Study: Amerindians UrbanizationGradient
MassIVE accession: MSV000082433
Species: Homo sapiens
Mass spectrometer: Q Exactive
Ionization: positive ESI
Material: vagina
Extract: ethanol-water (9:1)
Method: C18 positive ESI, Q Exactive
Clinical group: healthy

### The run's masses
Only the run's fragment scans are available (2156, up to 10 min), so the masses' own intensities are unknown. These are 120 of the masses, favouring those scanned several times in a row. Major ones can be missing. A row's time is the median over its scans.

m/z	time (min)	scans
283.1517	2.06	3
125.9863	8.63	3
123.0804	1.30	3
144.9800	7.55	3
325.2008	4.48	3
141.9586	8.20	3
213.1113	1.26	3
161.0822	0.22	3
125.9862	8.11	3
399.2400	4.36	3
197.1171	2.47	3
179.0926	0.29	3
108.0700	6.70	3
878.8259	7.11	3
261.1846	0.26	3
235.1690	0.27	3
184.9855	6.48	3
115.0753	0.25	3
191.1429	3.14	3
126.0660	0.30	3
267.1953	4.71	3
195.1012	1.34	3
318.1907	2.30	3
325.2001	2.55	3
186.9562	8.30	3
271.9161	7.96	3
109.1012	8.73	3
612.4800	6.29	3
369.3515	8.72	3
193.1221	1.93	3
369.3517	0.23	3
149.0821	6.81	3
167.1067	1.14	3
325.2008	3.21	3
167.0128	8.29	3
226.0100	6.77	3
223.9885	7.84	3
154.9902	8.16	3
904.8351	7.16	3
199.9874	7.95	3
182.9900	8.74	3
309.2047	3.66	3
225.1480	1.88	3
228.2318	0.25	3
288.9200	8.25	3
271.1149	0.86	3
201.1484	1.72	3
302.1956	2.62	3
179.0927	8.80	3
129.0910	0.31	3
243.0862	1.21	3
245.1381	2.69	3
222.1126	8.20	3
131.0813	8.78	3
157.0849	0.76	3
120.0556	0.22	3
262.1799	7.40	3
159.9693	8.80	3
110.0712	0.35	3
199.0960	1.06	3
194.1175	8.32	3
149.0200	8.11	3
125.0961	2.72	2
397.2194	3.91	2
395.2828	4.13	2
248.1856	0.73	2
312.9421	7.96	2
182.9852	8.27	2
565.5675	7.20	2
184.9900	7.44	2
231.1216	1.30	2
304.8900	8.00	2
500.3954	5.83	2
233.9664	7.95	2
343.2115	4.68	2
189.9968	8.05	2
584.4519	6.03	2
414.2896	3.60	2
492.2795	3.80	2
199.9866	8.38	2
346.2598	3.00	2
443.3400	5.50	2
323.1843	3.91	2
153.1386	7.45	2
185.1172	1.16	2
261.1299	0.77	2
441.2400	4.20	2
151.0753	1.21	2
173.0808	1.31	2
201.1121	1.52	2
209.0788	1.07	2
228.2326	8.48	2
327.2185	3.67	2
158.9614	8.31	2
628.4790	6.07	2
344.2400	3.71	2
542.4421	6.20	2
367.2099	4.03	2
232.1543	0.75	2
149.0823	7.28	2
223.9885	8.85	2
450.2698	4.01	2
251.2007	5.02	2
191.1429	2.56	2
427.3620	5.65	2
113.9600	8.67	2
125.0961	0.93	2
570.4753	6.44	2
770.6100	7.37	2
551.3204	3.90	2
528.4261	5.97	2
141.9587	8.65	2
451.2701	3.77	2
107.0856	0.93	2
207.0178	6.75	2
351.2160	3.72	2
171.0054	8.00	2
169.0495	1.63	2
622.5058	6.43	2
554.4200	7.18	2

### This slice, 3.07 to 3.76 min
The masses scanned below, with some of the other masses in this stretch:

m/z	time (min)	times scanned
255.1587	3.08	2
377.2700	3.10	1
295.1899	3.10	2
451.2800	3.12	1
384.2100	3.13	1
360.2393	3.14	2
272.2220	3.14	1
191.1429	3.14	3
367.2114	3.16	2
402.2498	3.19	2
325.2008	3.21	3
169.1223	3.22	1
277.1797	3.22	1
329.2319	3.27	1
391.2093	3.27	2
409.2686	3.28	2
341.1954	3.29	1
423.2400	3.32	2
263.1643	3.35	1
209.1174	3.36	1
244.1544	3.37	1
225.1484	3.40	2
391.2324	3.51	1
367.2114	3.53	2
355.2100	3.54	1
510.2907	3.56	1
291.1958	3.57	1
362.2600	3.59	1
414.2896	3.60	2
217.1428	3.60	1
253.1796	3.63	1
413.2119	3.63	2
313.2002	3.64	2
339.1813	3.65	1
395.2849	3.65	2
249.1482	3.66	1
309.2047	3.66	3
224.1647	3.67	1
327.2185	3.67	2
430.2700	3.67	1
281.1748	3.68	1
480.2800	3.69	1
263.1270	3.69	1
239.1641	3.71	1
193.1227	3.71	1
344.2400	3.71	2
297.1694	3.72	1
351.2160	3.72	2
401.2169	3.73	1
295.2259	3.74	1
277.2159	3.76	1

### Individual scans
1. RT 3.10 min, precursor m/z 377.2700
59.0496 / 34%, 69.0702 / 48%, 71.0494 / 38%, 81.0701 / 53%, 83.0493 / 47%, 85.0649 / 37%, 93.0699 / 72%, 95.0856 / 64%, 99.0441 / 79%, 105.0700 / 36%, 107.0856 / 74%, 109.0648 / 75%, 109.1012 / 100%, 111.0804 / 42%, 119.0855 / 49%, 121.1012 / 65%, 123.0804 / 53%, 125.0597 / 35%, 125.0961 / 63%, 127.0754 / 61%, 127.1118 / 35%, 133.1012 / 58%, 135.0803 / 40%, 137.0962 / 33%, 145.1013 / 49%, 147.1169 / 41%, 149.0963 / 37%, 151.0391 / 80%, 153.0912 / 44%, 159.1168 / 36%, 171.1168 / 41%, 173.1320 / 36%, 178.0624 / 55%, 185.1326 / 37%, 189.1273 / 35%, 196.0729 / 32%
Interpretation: The ion is C23H37O4+. A better scan would help confirm this. Confidence 0.95.
Peaks:
196.0729 = C10H12O4+•
189.1273 = C13H17O+
185.1326 = C14H17+
178.0624 = C10H10O3+•
173.1320 = C13H17+
171.1168 = C13H15+
159.1168 = C12H15+
153.0912 = C9H13O2+
151.0391 = C8H7O3+
147.1169 = C11H15+
145.1013 = C11H13+
137.0962 = C9H13O+
127.1118 = C8H15O+
127.0754 = C7H11O2+
125.0597 = C7H9O2+
119.0855 = C9H11+
111.0804 = C7H11O+
109.1012 = C8H13+
109.0648 = C7H9O+
107.0856 = C8H11+
105.0700 = C8H9+
99.0441 = C5H7O2+
95.0856 = C7H11+
93.0699 = C7H9+
85.0649 = C5H9O+
83.0493 = C5H7O+
81.0701 = C6H9+
71.0494 = C4H7O+
69.0702 = C5H9+
59.0496 = C3H7O+

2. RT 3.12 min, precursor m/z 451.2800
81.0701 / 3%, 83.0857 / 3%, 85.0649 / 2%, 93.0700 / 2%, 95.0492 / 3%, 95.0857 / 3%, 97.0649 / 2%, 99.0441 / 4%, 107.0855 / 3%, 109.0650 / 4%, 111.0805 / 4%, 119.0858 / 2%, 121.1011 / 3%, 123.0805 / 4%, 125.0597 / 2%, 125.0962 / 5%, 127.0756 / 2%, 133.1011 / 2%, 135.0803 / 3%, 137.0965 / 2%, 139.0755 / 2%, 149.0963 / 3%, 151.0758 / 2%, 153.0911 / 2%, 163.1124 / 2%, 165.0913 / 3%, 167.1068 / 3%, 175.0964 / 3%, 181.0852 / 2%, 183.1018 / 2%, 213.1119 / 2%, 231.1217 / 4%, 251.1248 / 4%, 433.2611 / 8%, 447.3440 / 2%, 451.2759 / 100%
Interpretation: By mass alone: 163.1124 C11H15O+, 137.0965 C9H13O+, 127.0756 C7H11O2+, 119.0858 C9H11+, 109.0650 C7H9O+, 107.0855 C8H11+, 99.0441 C5H7O2+, 97.0649 C6H9O+, 95.0857 C7H11+, 95.0492 C6H7O+, 93.0700 C7H9+, 85.0649 C5H9O+, 83.0857 C6H11+, 81.0701 C6H9+. Formula: undetermined. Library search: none.

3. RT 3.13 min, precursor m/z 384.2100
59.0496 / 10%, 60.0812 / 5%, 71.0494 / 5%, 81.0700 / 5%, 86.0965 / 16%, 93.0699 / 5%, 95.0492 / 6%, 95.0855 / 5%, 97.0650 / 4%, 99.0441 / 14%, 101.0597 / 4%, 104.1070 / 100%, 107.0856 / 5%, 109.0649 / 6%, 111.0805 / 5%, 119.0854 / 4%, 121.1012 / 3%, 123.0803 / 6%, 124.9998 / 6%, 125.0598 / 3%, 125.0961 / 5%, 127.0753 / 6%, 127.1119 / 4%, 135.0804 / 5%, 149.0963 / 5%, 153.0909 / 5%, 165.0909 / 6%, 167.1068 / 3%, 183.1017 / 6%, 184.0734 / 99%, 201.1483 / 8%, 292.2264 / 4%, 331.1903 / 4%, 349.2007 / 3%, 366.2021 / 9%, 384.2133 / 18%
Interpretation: By mass alone: 109.0649 C7H9O+, 107.0856 C8H11+, 104.1070 C5H14NO+, 95.0855 C7H11+, 95.0492 C6H7O+, 93.0699 C7H9+, 86.0965 C5H12N+, 59.0496 C3H7O+. Formula: undetermined. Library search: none.

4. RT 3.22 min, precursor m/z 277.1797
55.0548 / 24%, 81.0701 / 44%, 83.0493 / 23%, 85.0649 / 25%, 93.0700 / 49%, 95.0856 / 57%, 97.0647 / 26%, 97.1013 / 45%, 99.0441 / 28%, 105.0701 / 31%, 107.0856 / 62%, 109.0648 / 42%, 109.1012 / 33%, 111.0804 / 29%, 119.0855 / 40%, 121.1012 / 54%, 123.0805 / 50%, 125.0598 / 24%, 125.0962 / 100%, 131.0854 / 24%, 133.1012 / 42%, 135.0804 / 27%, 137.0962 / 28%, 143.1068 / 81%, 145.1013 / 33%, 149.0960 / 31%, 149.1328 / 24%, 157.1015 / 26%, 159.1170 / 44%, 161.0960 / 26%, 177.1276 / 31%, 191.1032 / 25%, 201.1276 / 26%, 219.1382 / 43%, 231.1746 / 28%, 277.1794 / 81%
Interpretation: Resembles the [M+H-H2O]+ spectrum of FA 18:3;O2 (m/z 293.2111); the precursor differs by -CH4. That gives C17H25O3+. The scaffold is a hypothesis.
Peaks:
277.1794 = precursor
177.1276 = C12H17O+
161.0960 = C11H13O+
159.1170 = C12H15+
157.1015 = C12H13+
145.1013 = C11H13+
137.0962 = C9H13O+
131.0854 = C10H11+
119.0855 = C9H11+
111.0804 = C7H11O+
109.1012 = C8H13+
109.0648 = C7H9O+
107.0856 = C8H11+
105.0701 = C8H9+
97.1013 = C7H13+
97.0647 = C6H9O+
95.0856 = C7H11+
93.0700 = C7H9+
85.0649 = C5H9O+
83.0493 = C5H7O+
81.0701 = C6H9+
55.0548 = C4H7+

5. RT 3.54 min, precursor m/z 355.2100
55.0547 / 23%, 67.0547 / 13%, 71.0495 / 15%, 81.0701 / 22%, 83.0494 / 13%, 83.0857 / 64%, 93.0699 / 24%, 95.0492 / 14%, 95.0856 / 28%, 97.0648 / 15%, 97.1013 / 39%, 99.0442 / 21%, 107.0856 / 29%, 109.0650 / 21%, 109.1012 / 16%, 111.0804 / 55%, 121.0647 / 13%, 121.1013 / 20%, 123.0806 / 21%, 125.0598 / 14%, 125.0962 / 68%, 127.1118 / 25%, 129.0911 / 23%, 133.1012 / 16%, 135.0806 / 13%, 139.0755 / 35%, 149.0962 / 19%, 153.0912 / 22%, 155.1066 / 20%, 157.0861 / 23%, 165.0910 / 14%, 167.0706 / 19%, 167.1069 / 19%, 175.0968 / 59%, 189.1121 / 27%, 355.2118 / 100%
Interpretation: Best ion formula, uncertain: C19H31O6+. Confidence 0.88.
Peaks:
355.2118 = precursor
189.1121 = C9H17O4+
175.0968 = C8H15O4+
167.1069 = C10H15O2+
167.0706 = C9H11O3+
165.0910 = C10H13O2+
157.0861 = C8H13O3+
155.1066 = C9H15O2+
153.0912 = C9H13O2+
139.0755 = C8H11O2+
129.0911 = C7H13O2+
127.1118 = C8H15O+
125.0598 = C7H9O2+
121.0647 = C8H9O+
111.0804 = C7H11O+
109.1012 = C8H13+
109.0650 = C7H9O+
107.0856 = C8H11+
99.0442 = C5H7O2+
97.1013 = C7H13+
97.0648 = C6H9O+
95.0856 = C7H11+
95.0492 = C6H7O+
93.0699 = C7H9+
83.0857 = C6H11+
83.0494 = C5H7O+
81.0701 = C6H9+
71.0495 = C4H7O+
67.0547 = C5H7+
55.0547 = C4H7+

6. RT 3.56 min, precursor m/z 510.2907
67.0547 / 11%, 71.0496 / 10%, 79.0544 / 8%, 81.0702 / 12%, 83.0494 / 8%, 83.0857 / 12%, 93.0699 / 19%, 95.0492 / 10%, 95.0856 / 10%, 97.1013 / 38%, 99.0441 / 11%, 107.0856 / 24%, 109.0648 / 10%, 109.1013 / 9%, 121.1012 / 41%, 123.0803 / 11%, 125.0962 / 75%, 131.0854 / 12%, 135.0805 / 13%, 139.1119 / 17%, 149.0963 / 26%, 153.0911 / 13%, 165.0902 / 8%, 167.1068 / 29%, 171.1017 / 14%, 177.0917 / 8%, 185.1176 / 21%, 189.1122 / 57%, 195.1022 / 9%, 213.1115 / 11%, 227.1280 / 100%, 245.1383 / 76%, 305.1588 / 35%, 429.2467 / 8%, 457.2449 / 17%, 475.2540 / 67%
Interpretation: Likely formula C23H40O11 ([M+NH4]+, ion C23H44NO11+). Confidence 1.00.
Peaks:
475.2540 = C23H39O10+ loss of H2O + NH3
457.2449 = C23H37O9+ loss of 2 H2O + NH3
429.2467 = C22H37O8+
305.1588 = C14H25O7+
245.1383 = C12H21O5+
227.1280 = C12H19O4+
213.1115 = C11H17O4+
195.1022 = C11H15O3+
189.1122 = C9H17O4+
185.1176 = C10H17O3+
177.0917 = C11H13O2+
171.1017 = C9H15O3+
167.1068 = C10H15O2+
165.0902 = C10H13O2+
153.0911 = C9H13O2+
139.1119 = C9H15O+
131.0854 = C10H11+
109.1013 = C8H13+
109.0648 = C7H9O+
107.0856 = C8H11+
99.0441 = C5H7O2+
97.1013 = C7H13+
95.0856 = C7H11+
95.0492 = C6H7O+
93.0699 = C7H9+
83.0857 = C6H11+
83.0494 = C5H7O+
81.0702 = C6H9+
79.0544 = C6H7+
71.0496 = C4H7O+
67.0547 = C5H7+

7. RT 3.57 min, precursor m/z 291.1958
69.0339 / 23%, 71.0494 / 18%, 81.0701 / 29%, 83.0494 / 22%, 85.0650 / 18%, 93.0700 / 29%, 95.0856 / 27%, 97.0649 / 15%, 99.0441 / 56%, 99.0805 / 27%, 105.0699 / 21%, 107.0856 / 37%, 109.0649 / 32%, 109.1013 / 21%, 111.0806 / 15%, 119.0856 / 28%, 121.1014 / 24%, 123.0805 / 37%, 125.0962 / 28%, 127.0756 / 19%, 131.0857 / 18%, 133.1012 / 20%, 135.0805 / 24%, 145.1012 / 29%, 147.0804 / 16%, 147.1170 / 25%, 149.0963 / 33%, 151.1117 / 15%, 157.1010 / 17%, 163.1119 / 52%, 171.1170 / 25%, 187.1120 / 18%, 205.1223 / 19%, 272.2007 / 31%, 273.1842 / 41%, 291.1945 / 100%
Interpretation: The ion is C18H27O3+. Confidence 1.00.
Peaks:
291.1945 = precursor
273.1842 = C18H25O2+ loss of H2O
205.1223 = C13H17O2+ loss of C5H10O
187.1120 = C13H15O+
171.1170 = C13H15+
163.1119 = C11H15O+
157.1010 = C12H13+
151.1117 = C10H15O+
147.1170 = C11H15+
147.0804 = C10H11O+
145.1012 = C11H13+
131.0857 = C10H11+
127.0756 = C7H11O2+
119.0856 = C9H11+
111.0806 = C7H11O+
109.1013 = C8H13+
109.0649 = C7H9O+
107.0856 = C8H11+
105.0699 = C8H9+
99.0805 = C6H11O+
99.0441 = C5H7O2+
97.0649 = C6H9O+
95.0856 = C7H11+
93.0700 = C7H9+
85.0650 = C5H9O+
83.0494 = C5H7O+
81.0701 = C6H9+
71.0494 = C4H7O+
69.0339 = C4H5O+

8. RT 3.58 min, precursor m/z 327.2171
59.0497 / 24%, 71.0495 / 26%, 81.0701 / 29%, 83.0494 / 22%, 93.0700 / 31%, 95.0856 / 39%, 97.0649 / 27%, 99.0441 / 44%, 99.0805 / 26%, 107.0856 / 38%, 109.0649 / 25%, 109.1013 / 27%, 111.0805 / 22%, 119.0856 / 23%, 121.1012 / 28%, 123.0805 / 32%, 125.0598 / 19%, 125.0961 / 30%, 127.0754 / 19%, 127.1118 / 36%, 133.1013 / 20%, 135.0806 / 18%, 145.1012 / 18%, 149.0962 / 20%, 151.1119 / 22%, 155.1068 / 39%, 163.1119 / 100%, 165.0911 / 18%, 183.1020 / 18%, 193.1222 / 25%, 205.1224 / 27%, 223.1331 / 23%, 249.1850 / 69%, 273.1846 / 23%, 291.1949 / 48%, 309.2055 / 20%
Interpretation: The ion is C18H31O5+. Confidence 0.98.
Peaks:
309.2055 = C18H29O4+ loss of H2O
291.1949 = C18H27O3+ loss of 2 H2O
273.1846 = C18H25O2+ loss of 3 H2O
249.1850 = C16H25O2+ loss of C2H6O3
223.1331 = C13H19O3+
193.1222 = C12H17O2+
183.1020 = C10H15O3+
165.0911 = C10H13O2+
163.1119 = C11H15O+
155.1068 = C9H15O2+
151.1119 = C10H15O+
145.1012 = C11H13+
127.1118 = C8H15O+
127.0754 = C7H11O2+
125.0598 = C7H9O2+
119.0856 = C9H11+
111.0805 = C7H11O+
109.1013 = C8H13+
109.0649 = C7H9O+
107.0856 = C8H11+
99.0805 = C6H11O+
99.0441 = C5H7O2+
97.0649 = C6H9O+
95.0856 = C7H11+
93.0700 = C7H9+
83.0494 = C5H7O+
81.0701 = C6H9+
71.0495 = C4H7O+
59.0497 = C3H7O+

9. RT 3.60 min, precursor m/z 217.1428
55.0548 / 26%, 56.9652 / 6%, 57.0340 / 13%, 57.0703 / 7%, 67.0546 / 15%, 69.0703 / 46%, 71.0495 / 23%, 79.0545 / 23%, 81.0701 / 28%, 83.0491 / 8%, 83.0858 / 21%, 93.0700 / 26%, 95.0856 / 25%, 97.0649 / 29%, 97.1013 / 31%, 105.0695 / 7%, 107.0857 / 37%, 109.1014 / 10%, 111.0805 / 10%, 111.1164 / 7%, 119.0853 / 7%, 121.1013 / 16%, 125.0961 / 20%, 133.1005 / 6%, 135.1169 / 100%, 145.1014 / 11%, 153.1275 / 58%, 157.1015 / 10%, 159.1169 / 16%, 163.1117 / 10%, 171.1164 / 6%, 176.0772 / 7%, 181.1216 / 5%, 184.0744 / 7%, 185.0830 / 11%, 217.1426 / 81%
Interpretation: The ion is C11H21O4+. Confidence 1.00.
Peaks:
217.1426 = precursor
181.1216 = C11H17O2+ loss of 2 H2O
163.1117 = C11H15O+ loss of 3 H2O
153.1275 = C10H17O+ loss of CH2O2 + H2O
145.1014 = C11H13+
135.1169 = C10H15+
119.0853 = C9H11+
111.1164 = C8H15+
111.0805 = C7H11O+
109.1014 = C8H13+
107.0857 = C8H11+
105.0695 = C8H9+
97.1013 = C7H13+
97.0649 = C6H9O+
95.0856 = C7H11+
93.0700 = C7H9+
83.0858 = C6H11+
83.0491 = C5H7O+
81.0701 = C6H9+
79.0545 = C6H7+
71.0495 = C4H7O+
69.0703 = C5H9+
67.0546 = C5H7+
57.0703 = C4H9+
57.0340 = C3H5O+
55.0548 = C4H7+

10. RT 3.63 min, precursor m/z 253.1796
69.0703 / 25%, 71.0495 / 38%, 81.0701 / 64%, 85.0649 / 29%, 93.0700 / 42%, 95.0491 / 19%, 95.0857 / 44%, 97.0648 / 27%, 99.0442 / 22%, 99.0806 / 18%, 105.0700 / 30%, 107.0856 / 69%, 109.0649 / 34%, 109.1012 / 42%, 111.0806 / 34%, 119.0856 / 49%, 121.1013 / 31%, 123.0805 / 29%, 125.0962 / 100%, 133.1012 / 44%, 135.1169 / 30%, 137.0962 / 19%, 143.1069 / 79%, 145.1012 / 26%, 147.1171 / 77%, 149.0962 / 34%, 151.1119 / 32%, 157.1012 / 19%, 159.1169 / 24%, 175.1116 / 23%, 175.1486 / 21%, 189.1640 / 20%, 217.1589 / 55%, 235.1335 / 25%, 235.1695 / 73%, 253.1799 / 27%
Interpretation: Likely formula C15H24O3 ([M+H]+, ion C15H25O3+). Confidence 0.75.
Peaks:
253.1799 = precursor
235.1695 = C15H23O2+ loss of H2O
217.1589 = C15H21O+ loss of 2 H2O
189.1640 = C14H21+ loss of CH2O2 + H2O
175.1486 = C13H19+ loss of C2H6O3
175.1116 = C12H15O+
159.1169 = C12H15+
157.1012 = C12H13+
151.1119 = C10H15O+
147.1171 = C11H15+
143.1069 = C8H15O2+
137.0962 = C9H13O+
135.1169 = C10H15+
119.0856 = C9H11+
111.0806 = C7H11O+
109.1012 = C8H13+
109.0649 = C7H9O+
107.0856 = C8H11+
105.0700 = C8H9+
99.0806 = C6H11O+
99.0442 = C5H7O2+
97.0648 = C6H9O+
95.0857 = C7H11+
95.0491 = C6H7O+
93.0700 = C7H9+
85.0649 = C5H9O+
81.0701 = C6H9+
71.0495 = C4H7O+
69.0703 = C5H9+

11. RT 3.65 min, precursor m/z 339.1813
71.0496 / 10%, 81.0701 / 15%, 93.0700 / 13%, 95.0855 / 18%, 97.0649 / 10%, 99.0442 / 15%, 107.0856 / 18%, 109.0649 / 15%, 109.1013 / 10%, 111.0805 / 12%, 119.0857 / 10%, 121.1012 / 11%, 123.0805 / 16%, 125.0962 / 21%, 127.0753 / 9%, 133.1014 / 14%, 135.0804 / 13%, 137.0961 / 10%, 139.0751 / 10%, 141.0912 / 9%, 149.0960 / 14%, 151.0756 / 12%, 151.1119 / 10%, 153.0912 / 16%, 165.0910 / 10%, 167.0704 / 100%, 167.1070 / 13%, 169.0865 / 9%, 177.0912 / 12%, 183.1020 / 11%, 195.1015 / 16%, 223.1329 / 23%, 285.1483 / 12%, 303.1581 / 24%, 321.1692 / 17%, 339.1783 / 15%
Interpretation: The ion is C18H27O6+. Confidence 0.98.
Peaks:
339.1783 = precursor
321.1692 = C18H25O5+ loss of H2O
303.1581 = C18H23O4+ loss of 2 H2O
285.1483 = C18H21O3+ loss of 3 H2O
223.1329 = C13H19O3+
195.1015 = C11H15O3+
183.1020 = C10H15O3+
177.0912 = C11H13O2+
169.0865 = C9H13O3+
167.1070 = C10H15O2+
167.0704 = C9H11O3+
165.0910 = C10H13O2+
153.0912 = C9H13O2+
151.1119 = C10H15O+
151.0756 = C9H11O2+
141.0912 = C8H13O2+
139.0751 = C8H11O2+
137.0961 = C9H13O+
127.0753 = C7H11O2+
119.0857 = C9H11+
111.0805 = C7H11O+
109.1013 = C8H13+
109.0649 = C7H9O+
107.0856 = C8H11+
99.0442 = C5H7O2+
97.0649 = C6H9O+
95.0855 = C7H11+
93.0700 = C7H9+
81.0701 = C6H9+
71.0496 = C4H7O+

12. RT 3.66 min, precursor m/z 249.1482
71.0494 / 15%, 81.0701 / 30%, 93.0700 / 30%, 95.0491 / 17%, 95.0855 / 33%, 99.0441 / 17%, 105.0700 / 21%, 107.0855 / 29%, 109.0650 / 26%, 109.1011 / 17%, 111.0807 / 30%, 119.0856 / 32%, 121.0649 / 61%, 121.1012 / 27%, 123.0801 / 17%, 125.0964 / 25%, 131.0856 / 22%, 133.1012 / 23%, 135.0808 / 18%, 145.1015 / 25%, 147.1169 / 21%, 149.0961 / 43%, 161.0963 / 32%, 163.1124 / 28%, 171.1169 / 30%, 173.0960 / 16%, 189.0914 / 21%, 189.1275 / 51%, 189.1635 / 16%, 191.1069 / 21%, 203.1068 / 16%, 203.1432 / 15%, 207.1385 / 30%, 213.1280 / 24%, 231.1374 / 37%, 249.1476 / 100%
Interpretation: The ion is C15H21O3+. Confidence 1.00.
Peaks:
249.1476 = precursor
231.1374 = C15H19O2+ loss of H2O
213.1280 = C15H17O+ loss of 2 H2O
207.1385 = C13H19O2+ loss of C2H2O
203.1432 = C14H19O+ loss of CH2O2
203.1068 = C13H15O2+ loss of C2H6O
191.1069 = C12H15O2+ loss of C3H6O
189.1275 = C13H17O+ loss of C2H4O2
189.0914 = C12H13O2+ loss of C3H8O
173.0960 = C12H13O+ loss of C3H8O2
171.1169 = C13H15+ loss of C2H6O3
163.1124 = C11H15O+ loss of C4H6O2
161.0963 = C11H13O+ loss of C4H8O2
147.1169 = C11H15+
145.1015 = C11H13+
131.0856 = C10H11+
121.0649 = C8H9O+
119.0856 = C9H11+
111.0807 = C7H11O+
109.1011 = C8H13+
109.0650 = C7H9O+
107.0855 = C8H11+
105.0700 = C8H9+
99.0441 = C5H7O2+
95.0855 = C7H11+
95.0491 = C6H7O+
93.0700 = C7H9+
81.0701 = C6H9+
71.0494 = C4H7O+

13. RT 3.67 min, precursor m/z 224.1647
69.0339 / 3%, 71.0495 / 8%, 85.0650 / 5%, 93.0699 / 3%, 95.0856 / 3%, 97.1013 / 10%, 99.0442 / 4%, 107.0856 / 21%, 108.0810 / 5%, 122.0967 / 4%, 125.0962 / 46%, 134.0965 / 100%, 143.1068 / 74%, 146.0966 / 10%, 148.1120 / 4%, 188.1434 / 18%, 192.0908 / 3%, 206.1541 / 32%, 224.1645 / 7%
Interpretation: The ion is C13H22NO2+. Confidence 1.00.
Peaks:
224.1645 = precursor
206.1541 = C13H20NO+ loss of H2O
188.1434 = C13H18N+ loss of 2 H2O
146.0966 = C10H12N+
143.1068 = C8H15O2+ loss of C5H7N
134.0965 = C9H12N+ loss of C4H10O2
122.0967 = C8H12N+
108.0810 = C7H10N+
107.0856 = C8H11+
97.1013 = C7H13+
85.0650 = C5H9O+
71.0495 = C4H7O+

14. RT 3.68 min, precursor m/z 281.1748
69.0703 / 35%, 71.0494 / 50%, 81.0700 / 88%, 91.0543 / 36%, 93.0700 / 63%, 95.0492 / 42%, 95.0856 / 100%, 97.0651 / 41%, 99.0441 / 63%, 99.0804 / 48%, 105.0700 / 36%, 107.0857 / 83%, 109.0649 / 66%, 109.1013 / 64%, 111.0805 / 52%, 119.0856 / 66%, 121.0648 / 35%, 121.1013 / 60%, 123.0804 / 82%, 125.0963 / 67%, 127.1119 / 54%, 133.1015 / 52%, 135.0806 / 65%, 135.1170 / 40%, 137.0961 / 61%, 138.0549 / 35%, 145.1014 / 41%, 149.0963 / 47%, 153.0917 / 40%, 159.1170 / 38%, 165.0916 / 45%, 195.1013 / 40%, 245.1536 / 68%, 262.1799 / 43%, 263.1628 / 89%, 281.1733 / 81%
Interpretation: The ion is C16H25O4+. Confidence 1.00.
Peaks:
281.1733 = precursor
245.1536 = C16H21O2+ loss of 2 H2O
195.1013 = C11H15O3+ loss of C5H10O
165.0916 = C10H13O2+
159.1170 = C12H15+
153.0917 = C9H13O2+
145.1014 = C11H13+
137.0961 = C9H13O+
135.1170 = C10H15+
127.1119 = C8H15O+
121.0648 = C8H9O+
119.0856 = C9H11+
111.0805 = C7H11O+
109.1013 = C8H13+
109.0649 = C7H9O+
107.0857 = C8H11+
105.0700 = C8H9+
99.0804 = C6H11O+
99.0441 = C5H7O2+
97.0651 = C6H9O+
95.0856 = C7H11+
95.0492 = C6H7O+
93.0700 = C7H9+
91.0543 = C7H7+
81.0700 = C6H9+
71.0494 = C4H7O+
69.0703 = C5H9+

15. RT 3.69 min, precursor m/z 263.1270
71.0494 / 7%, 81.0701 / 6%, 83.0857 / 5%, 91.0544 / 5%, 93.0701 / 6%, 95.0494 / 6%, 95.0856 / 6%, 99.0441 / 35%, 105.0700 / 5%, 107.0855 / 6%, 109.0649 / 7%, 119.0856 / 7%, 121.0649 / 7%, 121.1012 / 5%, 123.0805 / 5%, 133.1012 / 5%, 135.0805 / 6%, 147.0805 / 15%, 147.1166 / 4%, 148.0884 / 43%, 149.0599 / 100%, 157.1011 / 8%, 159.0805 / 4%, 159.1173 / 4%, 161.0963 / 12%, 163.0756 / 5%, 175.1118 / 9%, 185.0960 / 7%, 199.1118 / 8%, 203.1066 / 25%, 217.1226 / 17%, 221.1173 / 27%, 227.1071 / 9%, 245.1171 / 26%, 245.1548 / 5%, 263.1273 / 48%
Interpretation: The ion is C15H19O4+. Confidence 1.00.
Peaks:
263.1273 = precursor
245.1171 = C15H17O3+ loss of H2O
227.1071 = C15H15O2+ loss of 2 H2O
221.1173 = C13H17O3+ loss of C2H2O
217.1226 = C14H17O2+ loss of CH2O2
203.1066 = C13H15O2+ loss of C2H4O2
199.1118 = C14H15O+ loss of CH2O2 + H2O
185.0960 = C13H13O+ loss of C2H6O3
175.1118 = C12H15O+ loss of C3H4O3
163.0756 = C10H11O2+
161.0963 = C11H13O+
159.1173 = C12H15+
159.0805 = C11H11O+
157.1011 = C12H13+
149.0599 = C9H9O2+
148.0884 = C10H12O+•
147.1166 = C11H15+
147.0805 = C10H11O+
121.0649 = C8H9O+
119.0856 = C9H11+
109.0649 = C7H9O+
107.0855 = C8H11+
105.0700 = C8H9+
99.0441 = C5H7O2+
95.0856 = C7H11+
95.0494 = C6H7O+
93.0701 = C7H9+
91.0544 = C7H7+
83.0857 = C6H11+
81.0701 = C6H9+
71.0494 = C4H7O+

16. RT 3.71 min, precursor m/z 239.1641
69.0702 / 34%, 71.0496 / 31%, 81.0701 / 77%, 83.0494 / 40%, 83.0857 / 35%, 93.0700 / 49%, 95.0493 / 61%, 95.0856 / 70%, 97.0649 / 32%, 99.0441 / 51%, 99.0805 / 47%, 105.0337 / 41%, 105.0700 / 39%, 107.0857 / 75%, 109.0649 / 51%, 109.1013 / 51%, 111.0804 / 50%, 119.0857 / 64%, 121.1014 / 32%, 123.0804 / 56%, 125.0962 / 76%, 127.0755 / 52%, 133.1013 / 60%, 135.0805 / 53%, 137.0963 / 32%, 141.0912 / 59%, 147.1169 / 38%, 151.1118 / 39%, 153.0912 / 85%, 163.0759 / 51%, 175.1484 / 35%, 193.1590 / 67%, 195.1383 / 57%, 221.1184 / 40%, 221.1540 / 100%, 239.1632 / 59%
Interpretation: Likely formula C14H22O3 ([M+H]+, ion C14H23O3+). Confidence 0.85.
Peaks:
239.1632 = precursor
221.1540 = C14H21O2+ loss of H2O
195.1383 = C12H19O2+ loss of C2H4O
193.1590 = C13H21O+ loss of CH2O2
175.1484 = C13H19+ loss of CH2O2 + H2O
153.0912 = C9H13O2+ loss of C5H10O
151.1118 = C10H15O+ loss of C4H8O2
147.1169 = C11H15+ loss of C3H8O3
141.0912 = C8H13O2+ loss of C6H10O
137.0963 = C9H13O+
127.0755 = C7H11O2+
119.0857 = C9H11+
111.0804 = C7H11O+
109.1013 = C8H13+
109.0649 = C7H9O+
107.0857 = C8H11+
105.0700 = C8H9+
105.0337 = C7H5O+
99.0805 = C6H11O+
99.0441 = C5H7O2+
97.0649 = C6H9O+
95.0856 = C7H11+
95.0493 = C6H7O+
93.0700 = C7H9+
83.0857 = C6H11+
83.0494 = C5H7O+
81.0701 = C6H9+
71.0496 = C4H7O+
69.0702 = C5H9+

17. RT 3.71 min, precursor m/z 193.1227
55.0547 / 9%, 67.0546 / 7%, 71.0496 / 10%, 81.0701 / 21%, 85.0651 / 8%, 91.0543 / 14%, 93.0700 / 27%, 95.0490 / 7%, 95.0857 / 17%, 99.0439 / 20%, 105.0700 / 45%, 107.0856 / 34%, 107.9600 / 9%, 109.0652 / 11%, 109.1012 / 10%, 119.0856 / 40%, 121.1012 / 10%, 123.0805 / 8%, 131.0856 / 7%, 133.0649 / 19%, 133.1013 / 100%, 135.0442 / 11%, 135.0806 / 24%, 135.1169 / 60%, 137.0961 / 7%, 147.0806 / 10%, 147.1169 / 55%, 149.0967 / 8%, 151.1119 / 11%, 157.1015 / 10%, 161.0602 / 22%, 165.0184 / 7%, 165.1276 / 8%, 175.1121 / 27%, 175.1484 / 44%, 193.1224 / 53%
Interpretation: The ion is C12H17O2+. Confidence 1.00.
Peaks:
193.1224 = precursor
175.1121 = C12H15O+ loss of H2O
165.1276 = C11H17O+ loss of CO
157.1015 = C12H13+ loss of 2 H2O
151.1119 = C10H15O+ loss of C2H2O
147.1169 = C11H15+ loss of CH2O2
147.0806 = C10H11O+ loss of C2H6O
137.0961 = C9H13O+ loss of C3H4O
135.1169 = C10H15+ loss of C2H2O2
135.0442 = C8H7O2+ loss of C4H10
133.0649 = C9H9O+ loss of C3H8O
131.0856 = C10H11+ loss of C2H6O2
119.0856 = C9H11+ loss of C3H6O2
109.1012 = C8H13+ loss of C4H4O2
109.0652 = C7H9O+ loss of C5H8O
107.0856 = C8H11+ loss of C4H6O2
105.0700 = C8H9+ loss of C4H8O2
99.0439 = C5H7O2+ loss of C7H10
95.0857 = C7H11+ loss of C5H6O2
95.0490 = C6H7O+ loss of C6H10O
93.0700 = C7H9+
91.0543 = C7H7+
85.0651 = C5H9O+
81.0701 = C6H9+
71.0496 = C4H7O+
67.0546 = C5H7+
55.0547 = C4H7+

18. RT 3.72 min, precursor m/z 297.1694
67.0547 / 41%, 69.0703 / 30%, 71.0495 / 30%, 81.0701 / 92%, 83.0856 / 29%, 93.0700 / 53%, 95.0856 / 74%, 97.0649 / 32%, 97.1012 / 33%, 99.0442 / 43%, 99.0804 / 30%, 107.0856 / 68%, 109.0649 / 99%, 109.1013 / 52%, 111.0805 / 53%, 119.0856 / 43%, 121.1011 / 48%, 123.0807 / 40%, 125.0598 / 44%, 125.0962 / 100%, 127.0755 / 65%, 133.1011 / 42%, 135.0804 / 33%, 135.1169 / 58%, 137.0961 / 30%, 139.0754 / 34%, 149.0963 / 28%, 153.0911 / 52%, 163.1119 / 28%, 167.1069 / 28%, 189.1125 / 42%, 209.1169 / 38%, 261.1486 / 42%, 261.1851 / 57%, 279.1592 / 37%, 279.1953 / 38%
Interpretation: The ion is C16H25O5+. Confidence 0.97.
Peaks:
279.1592 = C16H23O4+ loss of H2O
261.1486 = C16H21O3+ loss of 2 H2O
209.1169 = C12H17O3+ loss of C4H8O2
189.1125 = C9H17O4+
167.1069 = C10H15O2+
163.1119 = C11H15O+
153.0911 = C9H13O2+
139.0754 = C8H11O2+
137.0961 = C9H13O+
135.1169 = C10H15+
127.0755 = C7H11O2+
125.0598 = C7H9O2+
119.0856 = C9H11+
111.0805 = C7H11O+
109.1013 = C8H13+
109.0649 = C7H9O+
107.0856 = C8H11+
99.0804 = C6H11O+
99.0442 = C5H7O2+
97.1012 = C7H13+
97.0649 = C6H9O+
95.0856 = C7H11+
93.0700 = C7H9+
83.0856 = C6H11+
81.0701 = C6H9+
71.0495 = C4H7O+
69.0703 = C5H9+
67.0547 = C5H7+

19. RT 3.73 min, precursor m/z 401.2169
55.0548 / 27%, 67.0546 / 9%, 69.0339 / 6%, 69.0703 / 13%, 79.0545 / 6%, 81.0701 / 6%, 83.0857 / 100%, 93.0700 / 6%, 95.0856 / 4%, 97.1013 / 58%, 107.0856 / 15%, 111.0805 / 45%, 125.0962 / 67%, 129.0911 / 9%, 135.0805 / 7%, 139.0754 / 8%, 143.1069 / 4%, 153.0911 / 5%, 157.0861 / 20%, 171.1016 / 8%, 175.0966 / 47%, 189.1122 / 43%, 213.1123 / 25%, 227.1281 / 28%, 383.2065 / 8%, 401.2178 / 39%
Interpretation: Best ion formula, uncertain: C20H33O8+. Confidence 0.70.
Peaks:
401.2178 = precursor
383.2065 = C20H31O7+ loss of H2O
227.1281 = C12H19O4+
213.1123 = C11H17O4+
189.1122 = C9H17O4+
175.0966 = C8H15O4+
171.1016 = C9H15O3+
157.0861 = C8H13O3+
153.0911 = C9H13O2+
139.0754 = C8H11O2+
129.0911 = C7H13O2+
111.0805 = C7H11O+
107.0856 = C8H11+
97.1013 = C7H13+
95.0856 = C7H11+
93.0700 = C7H9+
83.0857 = C6H11+
81.0701 = C6H9+
79.0545 = C6H7+
69.0703 = C5H9+
69.0339 = C4H5O+
67.0546 = C5H7+
55.0548 = C4H7+

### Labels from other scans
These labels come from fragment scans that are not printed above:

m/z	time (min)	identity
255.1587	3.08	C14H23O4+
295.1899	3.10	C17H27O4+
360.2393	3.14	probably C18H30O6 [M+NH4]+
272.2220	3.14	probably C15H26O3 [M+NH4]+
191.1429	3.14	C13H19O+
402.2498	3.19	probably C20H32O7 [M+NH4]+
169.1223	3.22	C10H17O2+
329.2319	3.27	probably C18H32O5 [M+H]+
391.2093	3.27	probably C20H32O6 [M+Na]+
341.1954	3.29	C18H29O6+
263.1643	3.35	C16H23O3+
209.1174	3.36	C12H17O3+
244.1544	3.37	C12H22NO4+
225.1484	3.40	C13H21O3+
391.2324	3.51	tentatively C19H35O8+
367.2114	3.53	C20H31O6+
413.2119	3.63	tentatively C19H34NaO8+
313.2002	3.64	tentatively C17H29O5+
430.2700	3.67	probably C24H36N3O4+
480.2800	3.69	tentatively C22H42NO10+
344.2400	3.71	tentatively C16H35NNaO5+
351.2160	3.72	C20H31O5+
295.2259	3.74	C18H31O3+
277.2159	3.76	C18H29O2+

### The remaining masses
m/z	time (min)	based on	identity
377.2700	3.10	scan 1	probably C23H37O4+
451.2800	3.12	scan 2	unknown
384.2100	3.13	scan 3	unknown
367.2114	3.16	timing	probably [M+H-H2O]+ of the molecule that gives 402.2498 (C20H32O7)
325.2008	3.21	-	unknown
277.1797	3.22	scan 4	C17H25O3+
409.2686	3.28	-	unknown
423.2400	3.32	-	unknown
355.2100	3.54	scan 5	tentatively C19H31O6+
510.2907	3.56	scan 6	probably C23H40O11 [M+NH4]+
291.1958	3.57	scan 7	C18H27O3+
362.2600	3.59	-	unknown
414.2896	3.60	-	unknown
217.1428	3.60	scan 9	C11H21O4+
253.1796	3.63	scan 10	probably C15H24O3 [M+H]+
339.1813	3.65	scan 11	C18H27O6+
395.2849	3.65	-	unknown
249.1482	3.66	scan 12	C15H21O3+
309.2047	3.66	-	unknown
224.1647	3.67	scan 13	C13H22NO2+
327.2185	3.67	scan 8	C18H31O5+
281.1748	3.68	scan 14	C16H25O4+
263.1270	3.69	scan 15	C15H19O4+
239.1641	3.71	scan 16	probably C14H22O3 [M+H]+
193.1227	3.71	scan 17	C12H17O2+
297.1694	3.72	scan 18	C16H25O5+
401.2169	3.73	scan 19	tentatively C20H33O8+

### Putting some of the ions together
- At 3.19 min, 2 masses probably come from one molecule, C20H32O7: 402.2498 [M+NH4]+ and 367.2114 [M+H-H2O]+.